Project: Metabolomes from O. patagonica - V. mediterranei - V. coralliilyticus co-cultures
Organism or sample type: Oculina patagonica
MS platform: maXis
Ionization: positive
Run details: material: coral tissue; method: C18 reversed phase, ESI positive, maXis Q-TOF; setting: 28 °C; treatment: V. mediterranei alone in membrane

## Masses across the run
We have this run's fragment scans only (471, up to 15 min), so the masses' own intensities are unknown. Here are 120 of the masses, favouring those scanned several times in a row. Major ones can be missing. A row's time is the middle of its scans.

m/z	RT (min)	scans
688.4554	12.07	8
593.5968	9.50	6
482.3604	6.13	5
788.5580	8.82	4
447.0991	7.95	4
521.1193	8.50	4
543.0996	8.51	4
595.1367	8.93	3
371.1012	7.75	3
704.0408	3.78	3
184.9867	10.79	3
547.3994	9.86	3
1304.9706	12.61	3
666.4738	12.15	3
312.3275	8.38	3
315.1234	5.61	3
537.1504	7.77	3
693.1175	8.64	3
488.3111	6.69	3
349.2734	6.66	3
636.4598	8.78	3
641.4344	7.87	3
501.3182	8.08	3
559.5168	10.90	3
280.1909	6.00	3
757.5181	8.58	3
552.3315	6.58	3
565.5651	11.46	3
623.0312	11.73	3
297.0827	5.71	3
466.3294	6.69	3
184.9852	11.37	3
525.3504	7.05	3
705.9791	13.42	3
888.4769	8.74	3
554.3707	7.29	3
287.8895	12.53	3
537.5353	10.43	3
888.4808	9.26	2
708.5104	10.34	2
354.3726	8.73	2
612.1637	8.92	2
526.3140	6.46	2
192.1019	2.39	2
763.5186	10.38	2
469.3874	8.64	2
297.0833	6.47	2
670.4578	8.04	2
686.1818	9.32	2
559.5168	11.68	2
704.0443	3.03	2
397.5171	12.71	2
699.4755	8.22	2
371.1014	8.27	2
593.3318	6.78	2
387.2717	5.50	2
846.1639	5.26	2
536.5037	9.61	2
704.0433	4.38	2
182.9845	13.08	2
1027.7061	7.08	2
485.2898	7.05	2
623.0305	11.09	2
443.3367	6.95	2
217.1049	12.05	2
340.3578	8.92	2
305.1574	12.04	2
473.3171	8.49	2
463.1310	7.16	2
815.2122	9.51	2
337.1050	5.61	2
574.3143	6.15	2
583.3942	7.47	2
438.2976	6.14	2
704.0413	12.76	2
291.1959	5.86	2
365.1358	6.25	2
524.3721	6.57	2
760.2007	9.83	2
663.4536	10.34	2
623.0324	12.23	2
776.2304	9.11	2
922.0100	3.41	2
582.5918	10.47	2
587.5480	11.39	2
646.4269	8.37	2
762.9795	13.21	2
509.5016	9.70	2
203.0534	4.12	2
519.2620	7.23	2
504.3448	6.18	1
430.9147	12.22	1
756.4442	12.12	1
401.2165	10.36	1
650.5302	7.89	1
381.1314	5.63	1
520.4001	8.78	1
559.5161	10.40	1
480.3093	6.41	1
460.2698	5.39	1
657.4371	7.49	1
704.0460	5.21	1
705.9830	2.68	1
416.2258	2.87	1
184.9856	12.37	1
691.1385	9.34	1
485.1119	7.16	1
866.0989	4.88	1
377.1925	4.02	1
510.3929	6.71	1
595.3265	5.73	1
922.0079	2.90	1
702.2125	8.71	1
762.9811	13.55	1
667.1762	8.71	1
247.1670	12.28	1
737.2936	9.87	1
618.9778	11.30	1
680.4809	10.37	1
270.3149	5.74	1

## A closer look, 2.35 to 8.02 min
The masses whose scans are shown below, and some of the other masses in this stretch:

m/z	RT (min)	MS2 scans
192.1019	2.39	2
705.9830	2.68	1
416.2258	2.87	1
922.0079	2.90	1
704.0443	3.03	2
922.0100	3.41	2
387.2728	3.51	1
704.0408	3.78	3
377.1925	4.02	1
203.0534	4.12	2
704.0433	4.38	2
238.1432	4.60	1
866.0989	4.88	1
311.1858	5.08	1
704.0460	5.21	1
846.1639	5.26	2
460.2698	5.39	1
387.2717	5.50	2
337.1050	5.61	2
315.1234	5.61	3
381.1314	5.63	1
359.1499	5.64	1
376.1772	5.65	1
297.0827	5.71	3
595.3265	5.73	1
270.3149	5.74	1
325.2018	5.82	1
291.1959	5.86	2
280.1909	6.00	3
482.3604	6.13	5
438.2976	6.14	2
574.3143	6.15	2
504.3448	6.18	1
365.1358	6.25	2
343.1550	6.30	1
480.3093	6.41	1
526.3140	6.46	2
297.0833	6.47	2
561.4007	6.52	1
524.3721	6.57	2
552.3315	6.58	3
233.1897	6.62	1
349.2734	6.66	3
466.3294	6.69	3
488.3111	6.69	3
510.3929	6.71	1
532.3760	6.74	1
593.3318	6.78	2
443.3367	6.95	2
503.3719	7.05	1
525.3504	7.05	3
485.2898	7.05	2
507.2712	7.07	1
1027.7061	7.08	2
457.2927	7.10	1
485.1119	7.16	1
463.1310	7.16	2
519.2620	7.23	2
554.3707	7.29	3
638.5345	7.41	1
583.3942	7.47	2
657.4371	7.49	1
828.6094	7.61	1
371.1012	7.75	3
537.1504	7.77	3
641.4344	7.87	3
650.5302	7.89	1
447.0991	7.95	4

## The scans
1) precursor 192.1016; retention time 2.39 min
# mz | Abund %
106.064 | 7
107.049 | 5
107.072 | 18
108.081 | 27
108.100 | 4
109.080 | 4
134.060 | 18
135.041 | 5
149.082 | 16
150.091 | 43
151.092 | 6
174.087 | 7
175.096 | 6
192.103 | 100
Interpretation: Ion formula C11H14NO2+; adduct and structure open. Likely class: Pyridines and derivatives.
Fragment ions:
  106.064 = C7H8N+ loss of C4H6O2
  107.049 = C7H7O+ loss of C4H7NO
  108.081 = C7H10N+ loss of C4H4O2
  134.060 = C8H8NO+ loss of C3H6O
  150.091 = C9H12NO+ loss of C2H2O
  192.103 = C11H14NO2+ precursor

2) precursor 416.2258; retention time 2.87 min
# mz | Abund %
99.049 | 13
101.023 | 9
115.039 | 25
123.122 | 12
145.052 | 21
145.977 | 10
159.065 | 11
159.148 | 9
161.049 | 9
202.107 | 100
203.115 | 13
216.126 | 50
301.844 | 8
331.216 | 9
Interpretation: Fragments with one fitting formula: 115.039 C5H7O3+.

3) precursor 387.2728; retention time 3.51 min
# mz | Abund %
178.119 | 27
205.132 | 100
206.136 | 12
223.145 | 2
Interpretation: Ion formula C20H36N4NaO2+; adduct and structure open.
Fragment ions:
  205.132 = C10H18N2NaO+

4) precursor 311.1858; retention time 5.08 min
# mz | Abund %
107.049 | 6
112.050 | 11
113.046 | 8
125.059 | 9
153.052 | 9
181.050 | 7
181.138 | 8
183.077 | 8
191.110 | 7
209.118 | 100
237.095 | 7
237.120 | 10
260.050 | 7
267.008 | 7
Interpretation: C17H27O5+; most likely C17H26O5 as [M+H]+. No structure assigned. This scan alone may not settle the call.
Fragment ions:
  107.049 = C7H7O+
  125.059 = C7H9O2+
  181.050 = C9H9O4+
  209.118 = C12H17O3+

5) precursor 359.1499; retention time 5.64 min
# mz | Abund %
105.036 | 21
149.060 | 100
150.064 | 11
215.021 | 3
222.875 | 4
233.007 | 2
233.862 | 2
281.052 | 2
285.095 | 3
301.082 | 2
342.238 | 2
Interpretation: Ion formula probably C20H23O6+. This ion alone may not settle the call.
Fragment ions:
  149.060 = C9H9O2+

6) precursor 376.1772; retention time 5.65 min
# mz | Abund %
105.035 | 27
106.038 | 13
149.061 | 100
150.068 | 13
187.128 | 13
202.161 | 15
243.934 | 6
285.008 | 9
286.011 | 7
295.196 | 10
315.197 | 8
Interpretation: [M+NH4]+ of C20H22O6, probably Triethylene glycol dibenzoate, O=C(OCCOCCOCCOC(=O)c1ccccc1)c1ccccc1. Likely class: Benzene and substituted derivatives. This scan alone may not settle the call.
Fragment ions:
  149.061 = C9H9O2+ (piece *CCOC(=O)c1ccccc1)
  202.161 = C14H20N+
Chance of each structure for C20H22O6 [M+NH4]+:
  Triethylene glycol dibenzoate, O=C(OCCOCCOCCOC(=O)c1ccccc1)c1ccccc1, p=0.90
  other, p=0.10

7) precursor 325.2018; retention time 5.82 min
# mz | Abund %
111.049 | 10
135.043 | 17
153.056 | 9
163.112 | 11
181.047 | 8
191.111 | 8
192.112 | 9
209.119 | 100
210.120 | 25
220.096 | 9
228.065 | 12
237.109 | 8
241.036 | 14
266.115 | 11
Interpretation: Ion formula probably C18H29O5+. This scan alone may not settle the call.
Fragment ions:
  135.043 = C8H7O2+
  153.056 = C8H9O3+
  163.112 = C11H15O+
  209.119 = C12H17O3+

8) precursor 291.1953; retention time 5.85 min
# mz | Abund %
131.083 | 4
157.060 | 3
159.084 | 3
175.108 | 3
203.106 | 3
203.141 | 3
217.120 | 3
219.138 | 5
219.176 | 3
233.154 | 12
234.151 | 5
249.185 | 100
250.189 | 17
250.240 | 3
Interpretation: Ion formula probably C18H27O3+. This scan alone may not settle the call.
Fragment ions:
  219.138 = C14H19O2+ loss of C4H8O
  233.154 = C15H21O2+ loss of C3H6O
  249.185 = C16H25O2+ loss of C2H2O

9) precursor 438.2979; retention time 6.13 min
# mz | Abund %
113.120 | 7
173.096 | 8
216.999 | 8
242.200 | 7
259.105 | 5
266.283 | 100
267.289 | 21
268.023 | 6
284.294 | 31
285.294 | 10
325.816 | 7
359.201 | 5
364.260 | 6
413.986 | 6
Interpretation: C21H45NO6P+; most likely C21H44NO6P as [M+H]+. No structure assigned. Likely class: Glycerophospholipids.
Fragment ions:
  173.096 = C12H13O+
  266.283 = C18H36N+
  284.294 = C18H38NO+
  364.260 = C18H39NO4P+ loss of C3H6O2

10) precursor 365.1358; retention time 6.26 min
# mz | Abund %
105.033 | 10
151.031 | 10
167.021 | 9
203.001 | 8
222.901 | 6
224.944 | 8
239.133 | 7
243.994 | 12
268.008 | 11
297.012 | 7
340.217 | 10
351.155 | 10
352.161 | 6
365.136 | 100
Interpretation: Ion formula probably C20H22NaO5+. This ion alone may not settle the call.

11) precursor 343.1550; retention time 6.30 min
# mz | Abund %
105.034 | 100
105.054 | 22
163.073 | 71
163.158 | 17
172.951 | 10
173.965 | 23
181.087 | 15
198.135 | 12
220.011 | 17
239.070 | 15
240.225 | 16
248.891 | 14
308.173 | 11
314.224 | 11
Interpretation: Tentatively Di(propylene glycol) dibenzoate, CC(COCC(C)OC(=O)c1ccccc1)OC(=O)c1ccccc1 (C20H22O5, [M+H]+). Much of the strong signal is not assigned to this ion.

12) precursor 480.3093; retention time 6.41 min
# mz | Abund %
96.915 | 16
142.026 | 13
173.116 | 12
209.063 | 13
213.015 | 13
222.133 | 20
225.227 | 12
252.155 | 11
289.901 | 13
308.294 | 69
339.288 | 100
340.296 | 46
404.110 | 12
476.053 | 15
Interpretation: Ion formula C23H47NO7P+; adduct and structure open. Likely class: Glycerophospholipids.
Fragment ions:
  142.026 = C2H9NO4P+
  173.116 = C9H17O3+
  213.015 = C5H10O7P+
  308.294 = C20H38NO+
  339.288 = C21H39O3+

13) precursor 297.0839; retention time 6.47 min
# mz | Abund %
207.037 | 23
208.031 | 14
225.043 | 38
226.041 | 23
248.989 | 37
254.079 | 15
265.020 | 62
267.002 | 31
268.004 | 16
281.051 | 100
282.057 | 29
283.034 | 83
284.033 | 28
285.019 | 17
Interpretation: Reads as siloxane background ion. This scan alone may not settle the call.

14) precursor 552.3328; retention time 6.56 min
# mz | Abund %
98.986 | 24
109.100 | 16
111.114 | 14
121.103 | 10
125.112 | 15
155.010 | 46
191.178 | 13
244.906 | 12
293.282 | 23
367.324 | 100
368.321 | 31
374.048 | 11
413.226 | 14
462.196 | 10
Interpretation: Ion formula C26H51NO9P+; adduct and structure open. This scan alone may not settle the call.

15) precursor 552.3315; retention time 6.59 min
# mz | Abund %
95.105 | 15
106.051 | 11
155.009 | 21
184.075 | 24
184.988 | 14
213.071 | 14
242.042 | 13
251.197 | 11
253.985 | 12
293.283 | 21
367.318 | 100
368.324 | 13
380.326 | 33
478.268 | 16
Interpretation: Ion formula probably C26H51NO9P+. Likely class: Glycerophospholipids.
Fragment ions:
  106.051 = C3H8NO3+
  155.009 = C3H8O5P+
  184.075 = C12H10NO+
  213.071 = C17H9+
  242.042 = C6H13NO7P+
  293.283 = C20H37O+
  380.326 = C20H47NO3P+

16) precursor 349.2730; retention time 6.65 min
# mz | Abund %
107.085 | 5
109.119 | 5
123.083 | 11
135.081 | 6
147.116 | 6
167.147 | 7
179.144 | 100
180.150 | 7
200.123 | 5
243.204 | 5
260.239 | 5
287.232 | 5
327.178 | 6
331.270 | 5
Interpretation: Ion formula C22H37O3+; adduct and structure open. This scan alone may not settle the call.
Fragment ions:
  107.085 = C8H11+
  135.081 = C9H11O+
  147.116 = C11H15+
  179.144 = C12H19O+
Chance of each structure for C22H36O3 [M+H]+:
  12,15-Epoxy-13,14-dimethyleicosa-10,12,14-trienoic acid, CCCCCc1oc(C=CCCCCCCCCC(=O)O)c(C)c1C, p=0.11
  CCCC=Cc1oc(CCCCCCCCCCC(=O)O)c(C)c1C, p=0.08
  other, p=0.81

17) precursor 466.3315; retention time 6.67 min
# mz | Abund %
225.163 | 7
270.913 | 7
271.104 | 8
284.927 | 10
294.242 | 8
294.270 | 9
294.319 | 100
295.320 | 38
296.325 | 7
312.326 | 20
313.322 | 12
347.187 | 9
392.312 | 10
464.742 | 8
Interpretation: Ion formula probably C23H49NO6P+.

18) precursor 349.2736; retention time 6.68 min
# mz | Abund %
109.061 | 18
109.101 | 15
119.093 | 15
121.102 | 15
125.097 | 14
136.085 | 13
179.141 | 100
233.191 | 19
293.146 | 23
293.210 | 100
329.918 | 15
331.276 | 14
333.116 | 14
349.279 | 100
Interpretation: Losses from the precursor: C4H8 to 293.210. Fragments with one fitting formula: 125.097 C8H13O+, 121.102 C9H13+, 109.101 C8H13+.

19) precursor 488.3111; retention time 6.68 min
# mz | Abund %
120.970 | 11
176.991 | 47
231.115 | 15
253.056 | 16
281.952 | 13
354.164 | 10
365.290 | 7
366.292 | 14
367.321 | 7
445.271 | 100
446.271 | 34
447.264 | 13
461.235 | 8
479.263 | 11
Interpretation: A weak lead: LPE O-18:1, C23H48NO6P, [M+Na]+.

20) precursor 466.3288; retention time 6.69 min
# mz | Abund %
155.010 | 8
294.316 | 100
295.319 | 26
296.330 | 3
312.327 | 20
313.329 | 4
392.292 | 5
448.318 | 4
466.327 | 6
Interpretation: Comes out with scan 19, and the two masses fit one molecule, C23H48NO6P, as [M+Na]+ there and [M+H]+ here. So this ion is probably C23H49NO6P+.
Fragment ions:
  155.010 = C3H8O5P+
  294.316 = C20H40N+
  312.327 = C20H42NO+
  392.292 = C20H43NO4P+ loss of C3H6O2
  448.318 = C23H47NO5P+ loss of H2O
  466.327 = C23H49NO6P+ precursor
Chance of each structure for C23H48NO6P [M+H]+:
  CCCCCCCCC=CCCCCCCCCNCCOP(=O)(O)OCC(O)CO (in silico), p=0.09
  other, p=0.91

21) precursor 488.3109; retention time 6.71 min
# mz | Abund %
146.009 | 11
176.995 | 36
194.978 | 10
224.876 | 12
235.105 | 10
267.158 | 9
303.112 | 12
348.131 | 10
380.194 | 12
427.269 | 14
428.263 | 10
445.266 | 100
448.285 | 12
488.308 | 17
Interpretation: A weak lead: LPE O-18:1, C23H48NO6P, [M+Na]+.

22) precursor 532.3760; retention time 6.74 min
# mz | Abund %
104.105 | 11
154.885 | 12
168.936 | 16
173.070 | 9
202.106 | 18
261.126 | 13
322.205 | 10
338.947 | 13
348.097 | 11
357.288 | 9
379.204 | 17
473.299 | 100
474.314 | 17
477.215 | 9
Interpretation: Ion formula C26H56NNaO6P+; adduct and structure open. This scan alone may not settle the call.

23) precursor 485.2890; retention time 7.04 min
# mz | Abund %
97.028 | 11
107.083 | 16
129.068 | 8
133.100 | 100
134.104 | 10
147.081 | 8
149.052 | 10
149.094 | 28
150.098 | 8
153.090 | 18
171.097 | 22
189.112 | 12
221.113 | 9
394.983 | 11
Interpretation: Ion formula probably C29H41O6+. Much of the strong signal is not assigned to this ion.

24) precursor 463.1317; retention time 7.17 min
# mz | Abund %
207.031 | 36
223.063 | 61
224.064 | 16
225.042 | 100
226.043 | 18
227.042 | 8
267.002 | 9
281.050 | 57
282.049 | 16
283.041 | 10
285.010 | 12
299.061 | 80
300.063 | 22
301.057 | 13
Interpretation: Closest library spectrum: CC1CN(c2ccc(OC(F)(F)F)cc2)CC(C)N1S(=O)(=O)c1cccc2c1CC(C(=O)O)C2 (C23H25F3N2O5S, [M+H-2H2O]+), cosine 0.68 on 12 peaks; too weak to name it.

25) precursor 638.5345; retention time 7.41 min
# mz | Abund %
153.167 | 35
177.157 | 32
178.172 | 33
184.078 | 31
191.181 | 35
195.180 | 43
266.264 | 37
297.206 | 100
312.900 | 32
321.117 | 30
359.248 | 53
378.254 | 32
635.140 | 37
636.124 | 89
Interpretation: Ion formula probably C38H72NO6+. Much of the strong signal is not assigned to this ion.

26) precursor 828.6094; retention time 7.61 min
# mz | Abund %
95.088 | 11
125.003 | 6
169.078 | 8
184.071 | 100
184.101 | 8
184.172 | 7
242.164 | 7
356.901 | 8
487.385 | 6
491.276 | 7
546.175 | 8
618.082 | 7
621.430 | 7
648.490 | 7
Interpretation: Ion formula probably C46H87NO9P+.

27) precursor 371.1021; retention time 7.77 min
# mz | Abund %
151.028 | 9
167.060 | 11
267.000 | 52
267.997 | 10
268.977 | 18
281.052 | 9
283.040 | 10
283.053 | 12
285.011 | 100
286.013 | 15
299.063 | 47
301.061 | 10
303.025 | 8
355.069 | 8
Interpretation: Reads as siloxane background ion.

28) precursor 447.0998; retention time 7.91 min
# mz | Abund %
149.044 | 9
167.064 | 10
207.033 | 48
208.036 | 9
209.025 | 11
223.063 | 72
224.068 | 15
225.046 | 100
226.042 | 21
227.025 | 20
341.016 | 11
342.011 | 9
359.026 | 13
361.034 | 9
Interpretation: Reads as siloxane background ion.

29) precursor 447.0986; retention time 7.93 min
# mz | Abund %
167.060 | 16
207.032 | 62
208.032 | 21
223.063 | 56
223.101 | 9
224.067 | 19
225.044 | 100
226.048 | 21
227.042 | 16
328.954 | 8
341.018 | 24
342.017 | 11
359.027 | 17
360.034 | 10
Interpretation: Reads as siloxane background ion.

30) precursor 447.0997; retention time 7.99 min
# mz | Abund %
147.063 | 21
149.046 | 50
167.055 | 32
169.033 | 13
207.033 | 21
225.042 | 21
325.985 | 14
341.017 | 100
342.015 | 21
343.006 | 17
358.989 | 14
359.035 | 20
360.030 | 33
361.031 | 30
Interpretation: Reads as siloxane background ion. This scan alone may not settle the call.

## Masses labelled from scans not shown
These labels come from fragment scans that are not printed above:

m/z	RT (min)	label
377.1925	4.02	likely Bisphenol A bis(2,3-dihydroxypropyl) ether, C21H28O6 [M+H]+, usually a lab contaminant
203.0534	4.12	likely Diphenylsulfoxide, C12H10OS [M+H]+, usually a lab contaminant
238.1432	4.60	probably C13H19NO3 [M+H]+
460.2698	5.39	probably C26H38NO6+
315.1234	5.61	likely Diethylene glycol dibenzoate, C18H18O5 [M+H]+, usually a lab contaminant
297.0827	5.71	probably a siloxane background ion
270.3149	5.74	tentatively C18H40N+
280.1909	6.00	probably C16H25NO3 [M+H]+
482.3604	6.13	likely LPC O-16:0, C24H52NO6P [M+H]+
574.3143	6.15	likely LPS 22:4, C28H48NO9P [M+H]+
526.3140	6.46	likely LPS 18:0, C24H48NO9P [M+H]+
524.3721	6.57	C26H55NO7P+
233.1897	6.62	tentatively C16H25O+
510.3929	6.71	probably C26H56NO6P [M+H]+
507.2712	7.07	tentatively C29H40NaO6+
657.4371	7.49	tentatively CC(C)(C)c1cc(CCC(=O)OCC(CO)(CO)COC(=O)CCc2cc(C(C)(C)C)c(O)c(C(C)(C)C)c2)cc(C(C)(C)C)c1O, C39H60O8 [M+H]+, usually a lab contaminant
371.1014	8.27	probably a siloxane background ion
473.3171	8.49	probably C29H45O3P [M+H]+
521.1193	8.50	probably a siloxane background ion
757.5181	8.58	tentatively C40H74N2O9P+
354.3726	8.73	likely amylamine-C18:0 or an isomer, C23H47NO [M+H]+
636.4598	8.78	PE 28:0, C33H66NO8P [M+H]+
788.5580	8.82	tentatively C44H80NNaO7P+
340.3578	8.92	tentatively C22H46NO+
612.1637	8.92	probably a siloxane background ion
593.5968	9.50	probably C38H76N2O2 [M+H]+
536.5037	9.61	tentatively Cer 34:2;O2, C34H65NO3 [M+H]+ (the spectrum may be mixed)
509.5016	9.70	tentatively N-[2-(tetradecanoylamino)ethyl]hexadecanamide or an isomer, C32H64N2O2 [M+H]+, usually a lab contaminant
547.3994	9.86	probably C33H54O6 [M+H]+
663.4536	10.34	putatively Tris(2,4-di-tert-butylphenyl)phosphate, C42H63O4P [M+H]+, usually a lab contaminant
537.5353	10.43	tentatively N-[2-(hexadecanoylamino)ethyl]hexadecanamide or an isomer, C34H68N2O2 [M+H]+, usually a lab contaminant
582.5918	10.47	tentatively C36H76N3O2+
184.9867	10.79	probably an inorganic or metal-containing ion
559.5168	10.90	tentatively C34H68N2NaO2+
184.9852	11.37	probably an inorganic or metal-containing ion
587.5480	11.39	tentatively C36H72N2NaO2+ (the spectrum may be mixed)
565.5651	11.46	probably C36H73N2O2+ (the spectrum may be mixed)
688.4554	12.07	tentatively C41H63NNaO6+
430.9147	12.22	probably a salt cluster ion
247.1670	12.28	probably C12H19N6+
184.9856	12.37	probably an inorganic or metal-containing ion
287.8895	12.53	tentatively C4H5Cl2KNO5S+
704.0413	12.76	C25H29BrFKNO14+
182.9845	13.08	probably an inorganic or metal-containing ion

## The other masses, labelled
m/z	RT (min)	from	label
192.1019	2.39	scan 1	C11H14NO2+
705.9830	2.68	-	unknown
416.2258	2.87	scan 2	unknown
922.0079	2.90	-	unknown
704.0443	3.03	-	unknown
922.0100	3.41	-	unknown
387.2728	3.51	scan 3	C20H36N4NaO2+
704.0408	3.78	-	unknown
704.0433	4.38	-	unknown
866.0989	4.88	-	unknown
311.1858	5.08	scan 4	probably C17H26O5 [M+H]+
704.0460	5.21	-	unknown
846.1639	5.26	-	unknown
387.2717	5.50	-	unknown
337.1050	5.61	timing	probably [M+Na]+ of the molecule that gives 315.1234 (likely Diethylene glycol dibenzoate), usually a lab contaminant
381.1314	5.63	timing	probably [M+Na]+ of the molecule that gives 376.1772 (likely Triethylene glycol dibenzoate), usually a lab contaminant
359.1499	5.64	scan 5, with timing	probably [M+H]+ of the molecule that gives 376.1772 (likely Triethylene glycol dibenzoate), usually a lab contaminant
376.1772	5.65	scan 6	likely Triethylene glycol dibenzoate, C20H22O6 [M+NH4]+, usually a lab contaminant
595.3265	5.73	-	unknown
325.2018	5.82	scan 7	tentatively C18H29O5+
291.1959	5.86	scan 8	tentatively C18H27O3+
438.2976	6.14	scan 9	probably C21H44NO6P [M+H]+
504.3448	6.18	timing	probably [M+Na]+ of the molecule that gives 482.3604 (likely LPC O-16:0)
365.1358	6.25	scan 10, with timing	probably [M+Na]+ of the molecule that gives 343.1550 (tentatively Di(propylene glycol) dibenzoate), usually a lab contaminant
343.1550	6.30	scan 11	tentatively Di(propylene glycol) dibenzoate, C20H22O5 [M+H]+ (the spectrum may be mixed), usually a lab contaminant
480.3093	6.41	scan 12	C23H47NO7P+
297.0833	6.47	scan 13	probably a siloxane background ion
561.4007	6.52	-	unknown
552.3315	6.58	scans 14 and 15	probably C26H51NO9P+
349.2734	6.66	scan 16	probably C22H37O3+
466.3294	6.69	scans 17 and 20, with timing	probably [M+H]+ of the molecule that gives 488.3111 (tentatively LPE O-18:1)
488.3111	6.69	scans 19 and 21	tentatively LPE O-18:1, C23H48NO6P [M+Na]+
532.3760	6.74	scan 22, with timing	probably [M+Na]+ of the molecule that gives 510.3929 (C26H56NO6P)
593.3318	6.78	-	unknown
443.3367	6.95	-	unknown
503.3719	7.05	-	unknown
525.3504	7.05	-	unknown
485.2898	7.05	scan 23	tentatively C29H41O6+ (the spectrum may be mixed)
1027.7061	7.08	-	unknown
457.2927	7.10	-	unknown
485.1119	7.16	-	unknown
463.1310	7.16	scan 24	unknown
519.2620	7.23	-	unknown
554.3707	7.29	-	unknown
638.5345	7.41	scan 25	tentatively C38H72NO6+ (the spectrum may be mixed)
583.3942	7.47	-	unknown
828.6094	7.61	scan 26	tentatively C46H87NO9P+
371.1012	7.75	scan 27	probably a siloxane background ion
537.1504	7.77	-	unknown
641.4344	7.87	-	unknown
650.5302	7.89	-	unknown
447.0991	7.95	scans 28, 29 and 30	probably a siloxane background ion
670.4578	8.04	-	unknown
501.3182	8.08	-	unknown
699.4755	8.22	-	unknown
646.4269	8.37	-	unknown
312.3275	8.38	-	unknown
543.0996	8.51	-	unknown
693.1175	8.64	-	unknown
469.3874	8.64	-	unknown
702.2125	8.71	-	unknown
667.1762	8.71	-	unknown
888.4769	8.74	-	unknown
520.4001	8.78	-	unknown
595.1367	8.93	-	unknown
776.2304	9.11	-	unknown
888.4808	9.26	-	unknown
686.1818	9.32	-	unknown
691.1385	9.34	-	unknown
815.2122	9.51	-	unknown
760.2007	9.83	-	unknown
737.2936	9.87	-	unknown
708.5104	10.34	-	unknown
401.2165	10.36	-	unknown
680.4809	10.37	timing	probably [M+NH4]+ of the molecule that gives 663.4536 (putatively Tris(2,4-di-tert-butylphenyl)phosphate), usually a lab contaminant
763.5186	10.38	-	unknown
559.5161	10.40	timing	probably [M+Na]+ of the molecule that gives 537.5353 (tentatively N-[2-(hexadecanoylamino)ethyl]hexadecanamide or an isomer), usually a lab contaminant
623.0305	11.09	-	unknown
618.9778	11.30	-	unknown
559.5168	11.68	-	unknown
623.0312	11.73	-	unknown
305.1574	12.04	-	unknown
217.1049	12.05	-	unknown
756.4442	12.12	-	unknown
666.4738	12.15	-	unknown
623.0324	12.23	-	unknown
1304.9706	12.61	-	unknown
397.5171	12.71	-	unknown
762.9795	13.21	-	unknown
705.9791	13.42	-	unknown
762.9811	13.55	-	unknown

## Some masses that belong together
- At 5.61 min, 2 masses probably come from one molecule, likely Diethylene glycol dibenzoate (C18H18O5), usually a lab contaminant: 315.1234 [M+H]+ and 337.1050 [M+Na]+.
- At 5.65 min, 3 masses probably come from one molecule, likely Triethylene glycol dibenzoate (C20H22O6), usually a lab contaminant: 376.1772 [M+NH4]+, 359.1499 [M+H]+ and 381.1314 [M+Na]+.
- At 6.13 min, 2 masses probably come from one molecule, likely LPC O-16:0 (C24H52NO6P): 482.3604 [M+H]+ and 504.3448 [M+Na]+.
- At 6.30 min, 2 masses probably come from one molecule, tentatively Di(propylene glycol) dibenzoate (C20H22O5), usually a lab contaminant: 343.1550 [M+H]+ and 365.1358 [M+Na]+.
- At 6.69 min, 2 masses probably come from one molecule, tentatively LPE O-18:1 (C23H48NO6P): 488.3111 [M+Na]+ and 466.3294 [M+H]+.
- At 6.71 min, 2 masses probably come from one molecule, C26H56NO6P: 510.3929 [M+H]+ and 532.3760 [M+Na]+.
- At 10.34 min, 2 masses probably come from one molecule, putatively Tris(2,4-di-tert-butylphenyl)phosphate (C42H63O4P), usually a lab contaminant: 663.4536 [M+H]+ and 680.4809 [M+NH4]+.
- At 10.43 min, 2 masses probably come from one molecule, tentatively N-[2-(hexadecanoylamino)ethyl]hexadecanamide or an isomer (C34H68N2O2), usually a lab contaminant: 537.5353 [M+H]+ and 559.5161 [M+Na]+.